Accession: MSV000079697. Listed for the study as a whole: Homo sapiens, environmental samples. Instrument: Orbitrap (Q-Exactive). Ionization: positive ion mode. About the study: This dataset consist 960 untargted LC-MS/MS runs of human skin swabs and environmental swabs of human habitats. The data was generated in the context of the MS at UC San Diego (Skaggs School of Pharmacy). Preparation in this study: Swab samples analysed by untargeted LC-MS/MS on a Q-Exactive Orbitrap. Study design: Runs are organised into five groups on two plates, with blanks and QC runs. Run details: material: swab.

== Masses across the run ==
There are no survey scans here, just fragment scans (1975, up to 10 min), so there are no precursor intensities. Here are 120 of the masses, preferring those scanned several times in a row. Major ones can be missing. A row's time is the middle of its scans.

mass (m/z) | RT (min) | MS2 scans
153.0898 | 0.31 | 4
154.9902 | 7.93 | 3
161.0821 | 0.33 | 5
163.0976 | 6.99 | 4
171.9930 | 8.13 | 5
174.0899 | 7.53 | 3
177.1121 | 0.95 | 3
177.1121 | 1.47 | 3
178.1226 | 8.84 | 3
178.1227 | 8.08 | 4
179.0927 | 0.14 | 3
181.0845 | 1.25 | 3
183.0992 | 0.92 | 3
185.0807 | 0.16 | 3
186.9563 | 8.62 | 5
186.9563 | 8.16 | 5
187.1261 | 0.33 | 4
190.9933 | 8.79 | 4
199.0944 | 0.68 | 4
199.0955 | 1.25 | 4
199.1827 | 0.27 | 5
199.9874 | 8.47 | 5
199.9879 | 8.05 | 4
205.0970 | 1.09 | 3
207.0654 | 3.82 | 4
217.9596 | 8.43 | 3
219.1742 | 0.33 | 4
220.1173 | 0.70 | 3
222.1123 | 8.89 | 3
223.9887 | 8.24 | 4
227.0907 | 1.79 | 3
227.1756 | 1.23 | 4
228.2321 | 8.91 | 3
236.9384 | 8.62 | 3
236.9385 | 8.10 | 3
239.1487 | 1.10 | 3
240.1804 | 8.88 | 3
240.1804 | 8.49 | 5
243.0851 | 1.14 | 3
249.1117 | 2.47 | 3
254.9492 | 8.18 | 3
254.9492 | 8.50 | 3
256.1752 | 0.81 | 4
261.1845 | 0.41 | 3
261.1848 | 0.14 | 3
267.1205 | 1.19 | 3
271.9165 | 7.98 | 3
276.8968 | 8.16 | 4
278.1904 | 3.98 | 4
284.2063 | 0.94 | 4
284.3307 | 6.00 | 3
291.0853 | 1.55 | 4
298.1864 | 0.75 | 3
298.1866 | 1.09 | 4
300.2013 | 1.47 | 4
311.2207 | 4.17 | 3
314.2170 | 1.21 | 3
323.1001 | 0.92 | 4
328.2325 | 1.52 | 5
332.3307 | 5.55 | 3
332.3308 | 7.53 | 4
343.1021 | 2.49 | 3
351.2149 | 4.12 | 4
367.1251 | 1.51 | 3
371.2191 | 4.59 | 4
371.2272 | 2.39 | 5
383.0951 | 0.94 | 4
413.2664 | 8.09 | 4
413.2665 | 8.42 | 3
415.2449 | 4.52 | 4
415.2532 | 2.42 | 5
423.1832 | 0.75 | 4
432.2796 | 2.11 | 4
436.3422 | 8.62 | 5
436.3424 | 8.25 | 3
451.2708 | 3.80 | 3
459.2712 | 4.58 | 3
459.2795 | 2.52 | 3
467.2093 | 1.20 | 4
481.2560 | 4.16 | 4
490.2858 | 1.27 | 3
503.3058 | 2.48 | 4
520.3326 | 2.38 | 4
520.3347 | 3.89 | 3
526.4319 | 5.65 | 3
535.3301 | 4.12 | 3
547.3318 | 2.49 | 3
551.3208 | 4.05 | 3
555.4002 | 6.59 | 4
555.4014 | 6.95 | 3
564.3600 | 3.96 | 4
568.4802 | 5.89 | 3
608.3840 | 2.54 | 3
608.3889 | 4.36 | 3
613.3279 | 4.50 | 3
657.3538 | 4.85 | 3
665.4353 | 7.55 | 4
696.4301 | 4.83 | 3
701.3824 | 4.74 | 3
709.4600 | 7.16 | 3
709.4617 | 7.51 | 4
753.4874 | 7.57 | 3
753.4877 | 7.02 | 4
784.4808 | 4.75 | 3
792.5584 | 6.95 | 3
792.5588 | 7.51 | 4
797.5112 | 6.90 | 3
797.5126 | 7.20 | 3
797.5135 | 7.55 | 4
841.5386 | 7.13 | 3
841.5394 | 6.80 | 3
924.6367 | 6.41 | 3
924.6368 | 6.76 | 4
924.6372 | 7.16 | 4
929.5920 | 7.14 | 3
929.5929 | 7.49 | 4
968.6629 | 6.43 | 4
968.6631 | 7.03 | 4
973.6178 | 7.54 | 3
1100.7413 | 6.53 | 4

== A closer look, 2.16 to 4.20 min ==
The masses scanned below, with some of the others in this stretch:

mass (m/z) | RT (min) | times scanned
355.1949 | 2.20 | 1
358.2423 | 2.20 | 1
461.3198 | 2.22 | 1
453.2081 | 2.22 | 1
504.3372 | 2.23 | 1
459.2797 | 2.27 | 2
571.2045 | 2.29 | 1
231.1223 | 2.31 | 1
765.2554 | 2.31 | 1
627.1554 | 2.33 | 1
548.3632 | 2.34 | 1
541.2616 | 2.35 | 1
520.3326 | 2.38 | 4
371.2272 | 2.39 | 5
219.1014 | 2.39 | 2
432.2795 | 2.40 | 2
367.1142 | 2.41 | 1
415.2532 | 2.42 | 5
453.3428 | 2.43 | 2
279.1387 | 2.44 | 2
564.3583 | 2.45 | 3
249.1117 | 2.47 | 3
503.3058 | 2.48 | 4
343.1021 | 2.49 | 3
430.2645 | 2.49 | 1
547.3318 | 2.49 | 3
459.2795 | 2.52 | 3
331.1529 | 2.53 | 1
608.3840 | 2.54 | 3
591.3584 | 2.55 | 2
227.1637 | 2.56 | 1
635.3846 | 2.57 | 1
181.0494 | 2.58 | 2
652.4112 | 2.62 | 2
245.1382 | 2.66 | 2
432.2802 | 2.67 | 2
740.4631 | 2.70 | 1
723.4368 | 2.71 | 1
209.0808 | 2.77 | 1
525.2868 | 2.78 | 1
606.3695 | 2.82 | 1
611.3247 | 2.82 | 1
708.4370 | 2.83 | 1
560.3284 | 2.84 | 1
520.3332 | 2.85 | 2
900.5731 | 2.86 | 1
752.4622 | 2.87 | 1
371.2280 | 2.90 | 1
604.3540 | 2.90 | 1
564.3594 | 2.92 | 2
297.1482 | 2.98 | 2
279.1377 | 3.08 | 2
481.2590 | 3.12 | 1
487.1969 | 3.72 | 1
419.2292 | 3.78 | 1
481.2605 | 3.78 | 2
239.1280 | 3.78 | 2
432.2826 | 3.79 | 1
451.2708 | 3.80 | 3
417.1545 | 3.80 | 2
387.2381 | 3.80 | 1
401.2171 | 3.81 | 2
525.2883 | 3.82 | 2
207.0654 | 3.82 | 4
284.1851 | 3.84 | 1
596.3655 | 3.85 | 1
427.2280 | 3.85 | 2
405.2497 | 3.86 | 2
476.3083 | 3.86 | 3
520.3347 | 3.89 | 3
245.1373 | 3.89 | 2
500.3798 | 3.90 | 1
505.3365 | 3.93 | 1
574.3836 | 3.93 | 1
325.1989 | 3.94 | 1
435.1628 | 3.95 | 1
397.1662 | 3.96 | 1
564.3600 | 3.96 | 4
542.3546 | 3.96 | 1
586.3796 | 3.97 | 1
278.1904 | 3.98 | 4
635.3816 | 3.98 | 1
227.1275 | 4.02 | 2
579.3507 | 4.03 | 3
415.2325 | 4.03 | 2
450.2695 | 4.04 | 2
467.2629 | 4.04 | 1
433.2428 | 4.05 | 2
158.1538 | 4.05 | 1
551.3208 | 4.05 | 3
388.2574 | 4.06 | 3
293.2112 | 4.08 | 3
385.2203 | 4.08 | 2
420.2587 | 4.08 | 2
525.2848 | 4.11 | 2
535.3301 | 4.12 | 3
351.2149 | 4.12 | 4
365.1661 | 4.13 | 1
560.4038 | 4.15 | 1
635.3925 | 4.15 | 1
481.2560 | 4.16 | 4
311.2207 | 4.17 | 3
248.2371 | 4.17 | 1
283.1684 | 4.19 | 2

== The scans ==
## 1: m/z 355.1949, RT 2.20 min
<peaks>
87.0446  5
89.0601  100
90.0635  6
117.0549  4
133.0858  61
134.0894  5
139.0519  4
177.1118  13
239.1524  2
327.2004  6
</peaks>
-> C15H31O9+; most likely C15H30O9 as [M+H]+. No structure assigned. This scan alone may not settle the call.

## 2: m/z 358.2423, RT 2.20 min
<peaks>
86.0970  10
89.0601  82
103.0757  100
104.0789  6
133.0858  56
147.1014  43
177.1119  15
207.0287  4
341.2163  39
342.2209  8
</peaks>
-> Neutral losses: NH3 to 341.2163. Fragment formulas: 147.1014 C7H15O3+, 103.0757 C5H11O2+, 89.0601 C4H9O2+. Likely COCCOCCOCCOCCOCCOCCOCCO (C15H32O8, [M+NH4]+).
Structure candidates for C15H32O8 [M+NH4]+, most likely first:
COCCOCCOCCOCCOCCOCCOCCO (0.76)
other (0.24)

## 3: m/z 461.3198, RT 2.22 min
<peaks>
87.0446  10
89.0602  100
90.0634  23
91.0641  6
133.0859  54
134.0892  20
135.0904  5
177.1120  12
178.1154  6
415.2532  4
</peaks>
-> By mass alone: 89.0602 C4H9O2+, 87.0446 C4H7O2+. No confident formula. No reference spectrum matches.

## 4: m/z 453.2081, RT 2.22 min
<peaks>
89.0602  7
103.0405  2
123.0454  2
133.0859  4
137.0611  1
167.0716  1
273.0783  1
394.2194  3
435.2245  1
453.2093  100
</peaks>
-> By mass alone: 89.0602 C4H9O2+. No confident formula. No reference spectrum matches.

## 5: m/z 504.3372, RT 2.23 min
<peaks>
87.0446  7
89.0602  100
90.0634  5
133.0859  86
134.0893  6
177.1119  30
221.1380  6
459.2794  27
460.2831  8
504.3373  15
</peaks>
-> Neutral losses: C2H7N to 459.2794. Tentatively CCOCCOCCOCCOCCOCCOCCOCCOCCOCCOCCO (C22H46O11, [M+NH4]+).
Structure candidates for C22H46O11 [M+NH4]+, most likely first:
CCOCCOCCOCCOCCOCCOCCOCCOCCOCCOCCO (0.64)
OCCOCCOCCOCCOCCCCOCCOCCOCCOCCOCCO (0.03)
other (0.33)

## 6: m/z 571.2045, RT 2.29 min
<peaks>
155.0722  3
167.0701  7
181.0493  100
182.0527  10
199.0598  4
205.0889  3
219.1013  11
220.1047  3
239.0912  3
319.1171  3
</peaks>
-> Fragments: 219.1013 C13H15O3+, 181.0493 C9H9O4+. Composition C26H35O14+; not identified further.

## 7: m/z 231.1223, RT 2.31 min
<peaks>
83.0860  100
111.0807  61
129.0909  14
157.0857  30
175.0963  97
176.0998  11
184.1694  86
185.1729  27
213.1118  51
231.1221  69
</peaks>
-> Neutral losses: H2O to 213.1118. C11H19O5+; most likely C11H18O5 as [M+H]+. No structure assigned.
Structure candidates for C11H18O5 [M+H]+, most likely first:
8-(oxiran-2-ylmethoxy)-8-oxooctanoic acid, O=C(O)CCCCCCC(=O)OCC1CO1 (0.23)
other (0.77)

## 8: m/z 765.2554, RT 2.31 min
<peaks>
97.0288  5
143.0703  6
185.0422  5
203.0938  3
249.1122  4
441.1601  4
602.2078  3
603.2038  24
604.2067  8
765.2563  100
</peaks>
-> Neutral losses: C6H10O5 to 603.2038. Likely Eleutheroside E, COc1cc(C2OCC3C(c4cc(OC)c(OC5OC(CO)C(O)C(O)C5O)c(OC)c4)OCC23)cc(OC)c1OC1OC(CO)C(O)C(O)C1O or a close isomer (C34H46O18, [M+Na]+).

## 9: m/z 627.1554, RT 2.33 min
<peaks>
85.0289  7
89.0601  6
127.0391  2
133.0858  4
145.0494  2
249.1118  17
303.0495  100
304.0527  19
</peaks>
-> Assigned ions: 303.0495 C15H11O7+, 249.1118 C14H17O4+, 85.0289 C4H5O2+. Composition C27H31O17+; not identified further. Likely class: Flavonoids.

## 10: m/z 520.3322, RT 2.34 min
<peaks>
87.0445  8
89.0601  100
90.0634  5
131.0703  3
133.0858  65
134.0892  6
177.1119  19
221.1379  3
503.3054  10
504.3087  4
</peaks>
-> Neutral losses: H3N (ammonia) to 503.3054. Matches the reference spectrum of undecaethylene glycol. Formula C22H46O12, ion [M+NH4]+, structure OCCOCCOCCOCCOCCOCCOCCOCCOCCOCCOCCO. Isomers are not excluded.

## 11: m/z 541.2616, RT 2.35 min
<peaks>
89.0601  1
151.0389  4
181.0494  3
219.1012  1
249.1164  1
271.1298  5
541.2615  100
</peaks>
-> Elutes with scan 10, and the two masses fit one molecule, C22H46O12, as [M+NH4]+ there and [M+K]+ here. Likely undecaethylene glycol, OCCOCCOCCOCCOCCOCCOCCOCCOCCOCCOCCO (C22H46O12, [M+K]+). Likely class: Organooxygen compounds. This ion alone may not settle the call.

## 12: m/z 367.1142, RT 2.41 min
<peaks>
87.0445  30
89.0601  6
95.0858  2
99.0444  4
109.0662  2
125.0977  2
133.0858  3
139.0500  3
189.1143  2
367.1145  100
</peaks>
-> C19H20NaO6+; most likely C19H20O6 as [M+Na]+. No structure assigned. This ion alone may not settle the call.

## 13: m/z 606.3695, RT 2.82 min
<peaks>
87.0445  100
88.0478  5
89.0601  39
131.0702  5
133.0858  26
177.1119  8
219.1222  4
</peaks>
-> C26H56NO14+; most likely C26H52O14 as [M+NH4]+. No structure assigned.
Structure candidates for C26H52O14 [M+NH4]+, most likely first:
CC(=O)OCCOCCOCCOCCOCCOCCOCCOCCOCCOCCOCCOCCO (in silico) (0.23)
other (0.77)

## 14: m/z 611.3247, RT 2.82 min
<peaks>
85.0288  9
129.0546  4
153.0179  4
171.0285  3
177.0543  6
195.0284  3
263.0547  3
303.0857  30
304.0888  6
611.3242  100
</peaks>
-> Elutes with scan 13, and together they fit one molecule, C26H52O14, as [M+NH4]+ there and [M+Na]+ here. The ion is then C26H52NaO14+.

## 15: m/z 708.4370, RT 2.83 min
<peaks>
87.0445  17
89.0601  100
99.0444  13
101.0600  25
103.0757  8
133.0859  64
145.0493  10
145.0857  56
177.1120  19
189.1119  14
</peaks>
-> Assigned product ions: 145.0857 C7H13O3+, 89.0601 C4H9O2+. C31H66NO16+; most likely C31H62O16 as [M+NH4]+. No structure assigned.
Structure candidates for C31H62O16 [M+NH4]+, most likely first:
OCCOCCOCCOCCOCCOCCOCCOCCOCCOCCOCCOCCOCCOCCOCC1CO1 (0.11)
CCOC(=O)CCOCCOCCOCCOCCOCCOCCOCCOCCOCCOCCOCCOCCOCCO (in silico) (0.07)
other (0.82)

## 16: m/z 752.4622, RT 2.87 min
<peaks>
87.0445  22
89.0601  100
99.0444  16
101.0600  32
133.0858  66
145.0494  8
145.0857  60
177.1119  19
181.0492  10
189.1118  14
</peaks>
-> C33H70NO17+; most likely C33H66O17 as [M+NH4]+. No structure assigned.
Structure candidates for C33H66O17 [M+NH4]+, most likely first:
OCCOCCOCCOCCOCCOCCOCCOCCOCCOCCOCCOCCOCCOCCOCCOCC1CO1 (0.09)
CCOC(=O)CCOCCOCCOCCOCCOCCOCCOCCOCCOCCOCCOCCOCCOCCOCCO (in silico) (0.05)
other (0.86)

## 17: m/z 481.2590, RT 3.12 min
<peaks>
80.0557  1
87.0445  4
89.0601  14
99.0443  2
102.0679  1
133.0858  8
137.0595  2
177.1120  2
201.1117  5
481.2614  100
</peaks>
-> Tentatively decaethylene glycol, OCCOCCOCCOCCOCCOCCOCCOCCOCCOCCO (C20H42O11, [M+Na]+).
Structure candidates for C20H42O11 [M+Na]+, most likely first:
decaethylene glycol, OCCOCCOCCOCCOCCOCCOCCOCCOCCOCCO (0.58)
other (0.42)

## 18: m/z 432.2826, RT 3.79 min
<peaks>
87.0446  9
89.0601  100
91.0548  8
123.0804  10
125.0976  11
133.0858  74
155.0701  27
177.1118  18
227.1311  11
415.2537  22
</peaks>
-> By mass alone: 91.0548 C7H7+, 89.0601 C4H9O2+, 87.0446 C4H7O2+. No confident formula. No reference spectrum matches.

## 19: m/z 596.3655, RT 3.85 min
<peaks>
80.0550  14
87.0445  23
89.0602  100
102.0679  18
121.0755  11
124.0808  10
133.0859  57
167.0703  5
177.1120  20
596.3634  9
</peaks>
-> By mass alone: 121.0755 C7H9N2+, 89.0602 C4H9O2+, 87.0445 C4H7O2+. No confident formula. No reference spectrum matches.

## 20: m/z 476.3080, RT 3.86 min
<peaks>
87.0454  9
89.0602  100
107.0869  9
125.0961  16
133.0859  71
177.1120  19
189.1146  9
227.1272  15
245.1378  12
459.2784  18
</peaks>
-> Likely decaethylene glycol, OCCOCCOCCOCCOCCOCCOCCOCCOCCOCCO (C20H42O11, [M+NH4]+).
Structure candidates for C20H42O11 [M+NH4]+, most likely first:
decaethylene glycol, OCCOCCOCCOCCOCCOCCOCCOCCOCCOCCO (0.83)
other (0.17)

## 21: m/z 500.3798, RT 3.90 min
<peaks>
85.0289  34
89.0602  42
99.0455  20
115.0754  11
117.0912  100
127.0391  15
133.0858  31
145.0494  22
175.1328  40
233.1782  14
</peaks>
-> Peaks explained: 175.1328 C9H19O3+, 117.0912 C6H13O2+, 89.0602 C4H9O2+. Tentatively PPG (8), CC(O)COC(C)COC(C)COC(C)COC(C)COC(C)COC(C)COC(C)CO or a related isomer (C24H50O9, [M+NH4]+). Likely class: Organooxygen compounds.
Structure candidates for C24H50O9 [M+NH4]+, most likely first:
PPG (8), CC(O)COC(C)COC(C)COC(C)COC(C)COC(C)COC(C)COC(C)CO (0.18)
OCCCOCCCOCCCOCCCOCCCOCCCOCCCOCCCO (0.04)
other (0.78)

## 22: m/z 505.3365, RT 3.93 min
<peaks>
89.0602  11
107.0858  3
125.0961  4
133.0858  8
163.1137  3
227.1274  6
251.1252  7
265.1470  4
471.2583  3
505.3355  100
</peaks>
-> Elutes with scan 21, and together they fit one molecule, C24H50O9, as [M+NH4]+ there and [M+Na]+ here. That would make the ion C24H50NaO9+.

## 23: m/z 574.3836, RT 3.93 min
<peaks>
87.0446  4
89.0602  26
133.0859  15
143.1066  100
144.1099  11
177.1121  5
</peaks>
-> By mass alone: 89.0602 C4H9O2+. Candidate ion formulas, none certain: C28H58NNaO7P+ 0.65; C30H57NO7P+ 0.09. Top candidate: [M+Na]+ of C28H58NO7P. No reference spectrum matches.

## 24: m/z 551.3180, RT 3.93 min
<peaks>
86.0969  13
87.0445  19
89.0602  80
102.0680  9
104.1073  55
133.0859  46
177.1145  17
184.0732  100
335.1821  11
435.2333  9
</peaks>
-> By mass alone: 104.1073 C5H14NO+, 89.0602 C4H9O2+, 87.0445 C4H7O2+, 86.0969 C5H12N+. No confident formula. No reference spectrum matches.

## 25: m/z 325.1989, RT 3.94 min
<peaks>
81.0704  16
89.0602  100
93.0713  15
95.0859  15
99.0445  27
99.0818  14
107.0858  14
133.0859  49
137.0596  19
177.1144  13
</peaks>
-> C18H29O5+; most likely C18H28O5 as [M+H]+. No structure assigned.
Structure candidates for C18H28O5 [M+H]+, most likely first:
Hymeglusin, CC(=CC(=O)O)C=C(C)CC(C)CCCCC1OC(=O)C1CO (0.09)
CC12CC3OCCCC3OC1CC1OC3CCCOC3CC1O2 (0.05)
other (0.86)

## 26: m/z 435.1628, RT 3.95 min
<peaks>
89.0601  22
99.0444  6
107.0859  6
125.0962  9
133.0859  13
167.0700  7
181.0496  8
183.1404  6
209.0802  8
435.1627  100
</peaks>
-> Best ion formula, uncertain: C22H27O9+. This ion alone may not settle the call.

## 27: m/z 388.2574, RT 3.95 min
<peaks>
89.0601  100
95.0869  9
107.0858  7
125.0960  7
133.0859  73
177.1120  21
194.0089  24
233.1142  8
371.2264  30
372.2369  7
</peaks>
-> By mass alone: 107.0858 C8H11+, 89.0601 C4H9O2+. No confident formula. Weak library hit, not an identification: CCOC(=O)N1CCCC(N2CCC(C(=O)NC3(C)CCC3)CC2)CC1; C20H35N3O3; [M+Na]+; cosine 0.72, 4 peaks.

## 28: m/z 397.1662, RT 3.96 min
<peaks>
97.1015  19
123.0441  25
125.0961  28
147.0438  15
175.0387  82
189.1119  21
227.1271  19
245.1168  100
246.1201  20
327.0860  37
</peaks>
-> Best ion formula, uncertain: C23H25O6+.

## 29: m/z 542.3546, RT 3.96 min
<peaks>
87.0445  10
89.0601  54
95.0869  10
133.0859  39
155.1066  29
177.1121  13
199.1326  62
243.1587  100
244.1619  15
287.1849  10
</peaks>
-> C25H52NO11+; most likely C25H48O11 as [M+NH4]+. No structure assigned.
Structure candidates for C25H48O11 [M+NH4]+, most likely first:
O=C(O)CCCCCCCCCC(=O)OCCOCCOCCOCCOCCOCCOCCO (in silico) (0.16)
other (0.84)

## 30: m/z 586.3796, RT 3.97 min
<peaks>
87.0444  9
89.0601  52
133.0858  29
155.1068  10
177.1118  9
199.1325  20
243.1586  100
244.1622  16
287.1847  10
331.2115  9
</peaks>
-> Assigned ions: 243.1586 C13H23O4+, 199.1325 C11H19O3+, 89.0601 C4H9O2+. C27H56NO12+; most likely C27H52O12 as [M+NH4]+. No structure assigned.
Structure candidates for C27H52O12 [M+NH4]+, most likely first:
O=C(CCCCCCCCCC(=O)OCCOCCOCCOCCO)OCCOCCOCCOCCO (in silico) (0.15)
other (0.85)

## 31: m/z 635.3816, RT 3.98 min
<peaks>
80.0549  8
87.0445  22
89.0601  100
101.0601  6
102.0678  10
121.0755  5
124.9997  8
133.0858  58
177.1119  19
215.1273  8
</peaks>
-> Likely HO-PEG14-OH, OCCOCCOCCOCCOCCOCCOCCOCCOCCOCCOCCOCCOCCOCCO (C28H58O15, [M+H]+).
Structure candidates for C28H58O15 [M+H]+, most likely first:
HO-PEG14-OH, OCCOCCOCCOCCOCCOCCOCCOCCOCCOCCOCCOCCOCCOCCO (0.78)
other (0.22)

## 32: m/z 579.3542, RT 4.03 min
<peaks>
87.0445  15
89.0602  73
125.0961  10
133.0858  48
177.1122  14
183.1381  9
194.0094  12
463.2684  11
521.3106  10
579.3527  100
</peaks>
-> Best ion formula, uncertain: C32H51O9+. This scan alone may not settle the call.

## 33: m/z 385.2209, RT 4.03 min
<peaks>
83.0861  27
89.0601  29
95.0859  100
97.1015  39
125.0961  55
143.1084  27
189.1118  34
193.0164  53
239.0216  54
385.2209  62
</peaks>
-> Best ion formula, uncertain: C20H33O7+. This ion alone may not settle the call.

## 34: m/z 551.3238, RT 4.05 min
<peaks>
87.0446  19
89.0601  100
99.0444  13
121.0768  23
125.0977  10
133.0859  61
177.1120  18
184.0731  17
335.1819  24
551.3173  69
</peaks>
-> By mass alone: 99.0444 C5H7O2+, 89.0601 C4H9O2+, 87.0446 C4H7O2+. No confident formula. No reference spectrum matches.

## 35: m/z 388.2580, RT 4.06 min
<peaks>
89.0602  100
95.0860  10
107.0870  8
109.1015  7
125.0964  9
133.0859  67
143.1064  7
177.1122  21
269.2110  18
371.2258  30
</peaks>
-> By mass alone: 125.0964 C8H13O+, 109.1015 C8H13+, 95.0860 C7H11+, 89.0602 C4H9O2+. No confident formula. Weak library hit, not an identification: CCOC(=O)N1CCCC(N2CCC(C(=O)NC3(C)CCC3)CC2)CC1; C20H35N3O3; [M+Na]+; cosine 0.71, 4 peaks.

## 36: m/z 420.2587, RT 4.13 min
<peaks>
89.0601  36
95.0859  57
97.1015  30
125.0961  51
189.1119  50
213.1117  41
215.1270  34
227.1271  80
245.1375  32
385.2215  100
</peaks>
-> Neutral losses: H2O + NH3 to 385.2215. Best ion formula, uncertain: C20H38NO8+.

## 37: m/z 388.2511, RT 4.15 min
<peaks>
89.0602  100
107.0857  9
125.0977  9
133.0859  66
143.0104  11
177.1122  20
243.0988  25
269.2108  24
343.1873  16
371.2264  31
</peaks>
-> Neutral losses: NH3 to 371.2264. Best ion formula, uncertain: C20H38NO4S+.

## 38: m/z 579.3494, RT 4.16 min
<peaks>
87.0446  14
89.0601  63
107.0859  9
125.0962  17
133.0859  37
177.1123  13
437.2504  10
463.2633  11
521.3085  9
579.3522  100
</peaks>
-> Best ion formula, uncertain: C32H51O9+. This scan alone may not settle the call.

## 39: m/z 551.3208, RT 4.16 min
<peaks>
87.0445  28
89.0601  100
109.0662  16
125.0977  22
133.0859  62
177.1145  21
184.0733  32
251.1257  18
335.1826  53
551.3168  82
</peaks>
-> By mass alone: 89.0601 C4H9O2+, 87.0445 C4H7O2+. No confident formula. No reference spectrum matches.

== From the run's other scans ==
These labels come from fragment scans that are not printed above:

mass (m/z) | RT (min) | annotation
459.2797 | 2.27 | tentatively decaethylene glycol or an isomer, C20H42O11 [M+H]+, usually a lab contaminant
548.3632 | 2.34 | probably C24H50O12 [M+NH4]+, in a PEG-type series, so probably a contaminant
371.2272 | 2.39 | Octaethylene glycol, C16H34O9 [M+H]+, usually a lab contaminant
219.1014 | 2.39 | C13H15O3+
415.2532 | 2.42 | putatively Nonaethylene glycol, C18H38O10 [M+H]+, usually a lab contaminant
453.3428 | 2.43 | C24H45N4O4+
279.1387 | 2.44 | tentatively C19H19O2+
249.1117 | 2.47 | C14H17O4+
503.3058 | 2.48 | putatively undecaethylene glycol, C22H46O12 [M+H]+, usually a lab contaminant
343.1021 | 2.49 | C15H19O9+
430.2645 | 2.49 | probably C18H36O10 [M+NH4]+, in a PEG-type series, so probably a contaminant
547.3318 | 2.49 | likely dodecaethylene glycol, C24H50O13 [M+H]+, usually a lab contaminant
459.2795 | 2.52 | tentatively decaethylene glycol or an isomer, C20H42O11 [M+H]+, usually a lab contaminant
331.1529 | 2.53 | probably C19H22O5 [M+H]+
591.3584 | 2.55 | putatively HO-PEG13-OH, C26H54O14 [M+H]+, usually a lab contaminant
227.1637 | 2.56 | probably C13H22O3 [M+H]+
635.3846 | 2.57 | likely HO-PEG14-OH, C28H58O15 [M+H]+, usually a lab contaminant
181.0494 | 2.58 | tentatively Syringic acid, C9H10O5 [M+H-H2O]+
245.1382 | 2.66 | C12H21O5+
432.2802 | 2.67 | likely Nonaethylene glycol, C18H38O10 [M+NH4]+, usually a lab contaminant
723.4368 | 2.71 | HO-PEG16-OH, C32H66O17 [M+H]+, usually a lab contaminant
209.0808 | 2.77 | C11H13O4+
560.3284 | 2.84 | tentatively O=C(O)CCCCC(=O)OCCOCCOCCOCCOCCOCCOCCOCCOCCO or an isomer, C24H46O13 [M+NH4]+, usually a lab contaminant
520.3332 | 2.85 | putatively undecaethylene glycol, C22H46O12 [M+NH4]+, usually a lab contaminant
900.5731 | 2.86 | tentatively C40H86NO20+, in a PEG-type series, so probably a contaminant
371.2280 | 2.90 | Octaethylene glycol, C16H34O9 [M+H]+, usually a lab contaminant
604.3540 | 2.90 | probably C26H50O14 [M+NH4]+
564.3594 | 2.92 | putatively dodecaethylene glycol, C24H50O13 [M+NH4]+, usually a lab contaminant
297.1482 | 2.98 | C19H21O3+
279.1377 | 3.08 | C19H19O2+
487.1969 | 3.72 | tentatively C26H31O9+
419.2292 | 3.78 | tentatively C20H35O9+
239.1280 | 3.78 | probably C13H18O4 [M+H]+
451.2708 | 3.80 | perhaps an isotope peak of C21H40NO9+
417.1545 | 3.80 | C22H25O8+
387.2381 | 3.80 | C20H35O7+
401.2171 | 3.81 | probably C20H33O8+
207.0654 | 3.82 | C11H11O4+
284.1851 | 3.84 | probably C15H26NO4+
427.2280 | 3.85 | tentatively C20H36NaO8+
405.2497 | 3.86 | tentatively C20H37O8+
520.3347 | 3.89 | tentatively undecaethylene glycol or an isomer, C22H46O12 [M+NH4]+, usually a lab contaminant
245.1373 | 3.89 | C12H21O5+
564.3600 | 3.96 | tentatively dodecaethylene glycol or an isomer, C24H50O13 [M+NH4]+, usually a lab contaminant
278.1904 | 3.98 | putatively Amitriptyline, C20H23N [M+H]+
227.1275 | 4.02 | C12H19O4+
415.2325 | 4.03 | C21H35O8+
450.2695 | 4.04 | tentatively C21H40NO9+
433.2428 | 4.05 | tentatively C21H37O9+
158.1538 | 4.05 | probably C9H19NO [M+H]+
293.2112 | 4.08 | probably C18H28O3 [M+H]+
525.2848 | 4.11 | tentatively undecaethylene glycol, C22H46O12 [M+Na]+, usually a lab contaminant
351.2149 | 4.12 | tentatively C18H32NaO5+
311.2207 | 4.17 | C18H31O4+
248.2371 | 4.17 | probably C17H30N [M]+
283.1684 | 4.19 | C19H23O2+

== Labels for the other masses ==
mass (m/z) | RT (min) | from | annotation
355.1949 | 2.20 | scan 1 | probably C15H30O9 [M+H]+
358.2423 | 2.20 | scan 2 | likely COCCOCCOCCOCCOCCOCCOCCO, C15H32O8 [M+NH4]+, usually a lab contaminant
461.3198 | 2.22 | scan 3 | no label
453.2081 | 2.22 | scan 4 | no label
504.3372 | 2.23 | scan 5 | tentatively CCOCCOCCOCCOCCOCCOCCOCCOCCOCCOCCO, C22H46O11 [M+NH4]+, usually a lab contaminant
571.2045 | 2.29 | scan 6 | C26H35O14+
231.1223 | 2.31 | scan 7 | probably C11H18O5 [M+H]+
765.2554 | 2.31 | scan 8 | likely Eleutheroside E or an isomer, C34H46O18 [M+Na]+
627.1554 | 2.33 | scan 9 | C27H31O17+
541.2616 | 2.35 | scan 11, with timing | probably [M+K]+ of the molecule that gives 520.3326 (putatively undecaethylene glycol), usually a lab contaminant
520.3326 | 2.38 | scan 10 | putatively undecaethylene glycol, C22H46O12 [M+NH4]+, usually a lab contaminant
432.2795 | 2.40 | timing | probably [M+NH4]+ of the molecule that gives 415.2532 (putatively Nonaethylene glycol), usually a lab contaminant
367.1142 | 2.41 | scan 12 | probably C19H20O6 [M+Na]+
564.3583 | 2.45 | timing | probably [M+NH4]+ of the molecule that gives 547.3318 (likely dodecaethylene glycol), usually a lab contaminant
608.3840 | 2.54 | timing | probably [M+NH4]+ of the molecule that gives 591.3584 (putatively HO-PEG13-OH), usually a lab contaminant
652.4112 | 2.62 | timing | probably [M+NH4]+ of the molecule that gives 635.3846 (likely HO-PEG14-OH), usually a lab contaminant
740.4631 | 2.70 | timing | probably [M+NH4]+ of the molecule that gives 723.4368 (HO-PEG16-OH), usually a lab contaminant
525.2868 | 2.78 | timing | probably [M+Na]+ of the molecule that gives 520.3332 (putatively undecaethylene glycol), usually a lab contaminant
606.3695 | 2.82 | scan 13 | probably C26H52O14 [M+NH4]+, in a PEG-type series, so probably a contaminant
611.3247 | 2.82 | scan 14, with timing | probably [M+Na]+ of the molecule that gives 606.3695 (C26H52O14), in a PEG-type series, so probably a contaminant
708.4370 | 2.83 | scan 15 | probably C31H62O16 [M+NH4]+
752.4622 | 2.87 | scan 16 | probably C33H66O17 [M+NH4]+
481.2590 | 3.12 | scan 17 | tentatively decaethylene glycol, C20H42O11 [M+Na]+, usually a lab contaminant
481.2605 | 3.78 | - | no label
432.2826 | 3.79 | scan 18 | no label
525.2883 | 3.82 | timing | probably [M+Na]+ of the molecule that gives 520.3347 (tentatively undecaethylene glycol or an isomer), usually a lab contaminant
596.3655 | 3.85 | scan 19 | no label
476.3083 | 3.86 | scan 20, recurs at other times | likely decaethylene glycol, C20H42O11 [M+NH4]+, usually a lab contaminant (perhaps background, or a peak's tail)
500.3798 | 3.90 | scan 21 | tentatively PPG (8) or an isomer, C24H50O9 [M+NH4]+, usually a lab contaminant
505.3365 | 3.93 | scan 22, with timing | probably [M+Na]+ of the molecule that gives 500.3798 (tentatively PPG (8) or an isomer), usually a lab contaminant
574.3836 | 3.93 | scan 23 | no label
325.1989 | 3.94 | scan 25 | probably C18H28O5 [M+H]+
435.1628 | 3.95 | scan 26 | tentatively C22H27O9+
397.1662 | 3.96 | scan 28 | tentatively C23H25O6+
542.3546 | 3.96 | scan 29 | probably C25H48O11 [M+NH4]+
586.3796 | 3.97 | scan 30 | probably C27H52O12 [M+NH4]+
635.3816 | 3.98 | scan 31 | likely HO-PEG14-OH, C28H58O15 [M+H]+, usually a lab contaminant
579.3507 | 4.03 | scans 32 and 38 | tentatively C32H51O9+
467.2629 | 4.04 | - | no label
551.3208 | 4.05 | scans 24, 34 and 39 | no label
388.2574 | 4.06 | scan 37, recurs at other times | tentatively C20H38NO4S+ (perhaps background, or a peak's tail)
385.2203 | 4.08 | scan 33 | tentatively C20H33O7+
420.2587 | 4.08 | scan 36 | tentatively C20H38NO8+
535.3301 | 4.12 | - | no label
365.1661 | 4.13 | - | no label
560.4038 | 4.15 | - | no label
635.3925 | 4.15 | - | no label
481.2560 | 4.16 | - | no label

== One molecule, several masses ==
- At 2.38 min, 2 masses probably come from one molecule, putatively undecaethylene glycol (C22H46O12), usually a lab contaminant: 520.3326 [M+NH4]+ and 541.2616 [M+K]+.
- At 2.42 min, 2 masses probably come from one molecule, putatively Nonaethylene glycol (C18H38O10), usually a lab contaminant: 415.2532 [M+H]+ and 432.2795 [M+NH4]+.
- At 2.49 min, 2 masses probably come from one molecule, likely dodecaethylene glycol (C24H50O13), usually a lab contaminant: 547.3318 [M+H]+ and 564.3583 [M+NH4]+.
- At 2.55 min, 2 masses probably come from one molecule, putatively HO-PEG13-OH (C26H54O14), usually a lab contaminant: 591.3584 [M+H]+ and 608.3840 [M+NH4]+.
- At 2.57 min, 2 masses probably come from one molecule, likely HO-PEG14-OH (C28H58O15), usually a lab contaminant: 635.3846 [M+H]+ and 652.4112 [M+NH4]+.
- At 2.71 min, 2 masses probably come from one molecule, HO-PEG16-OH (C32H66O17), usually a lab contaminant: 723.4368 [M+H]+ and 740.4631 [M+NH4]+.
- At 2.82 min, 2 masses probably come from one molecule, C26H52O14, in a PEG-type series, so probably a contaminant: 606.3695 [M+NH4]+ and 611.3247 [M+Na]+.
- At 2.85 min, 2 masses probably come from one molecule, putatively undecaethylene glycol (C22H46O12), usually a lab contaminant: 520.3332 [M+NH4]+ and 525.2868 [M+Na]+.
- At 3.89 min, 2 masses probably come from one molecule, tentatively undecaethylene glycol or an isomer (C22H46O12), usually a lab contaminant: 520.3347 [M+NH4]+ and 525.2883 [M+Na]+.
- At 3.90 min, 2 masses probably come from one molecule, tentatively PPG (8) or an isomer (C24H50O9), usually a lab contaminant: 500.3798 [M+NH4]+ and 505.3365 [M+Na]+.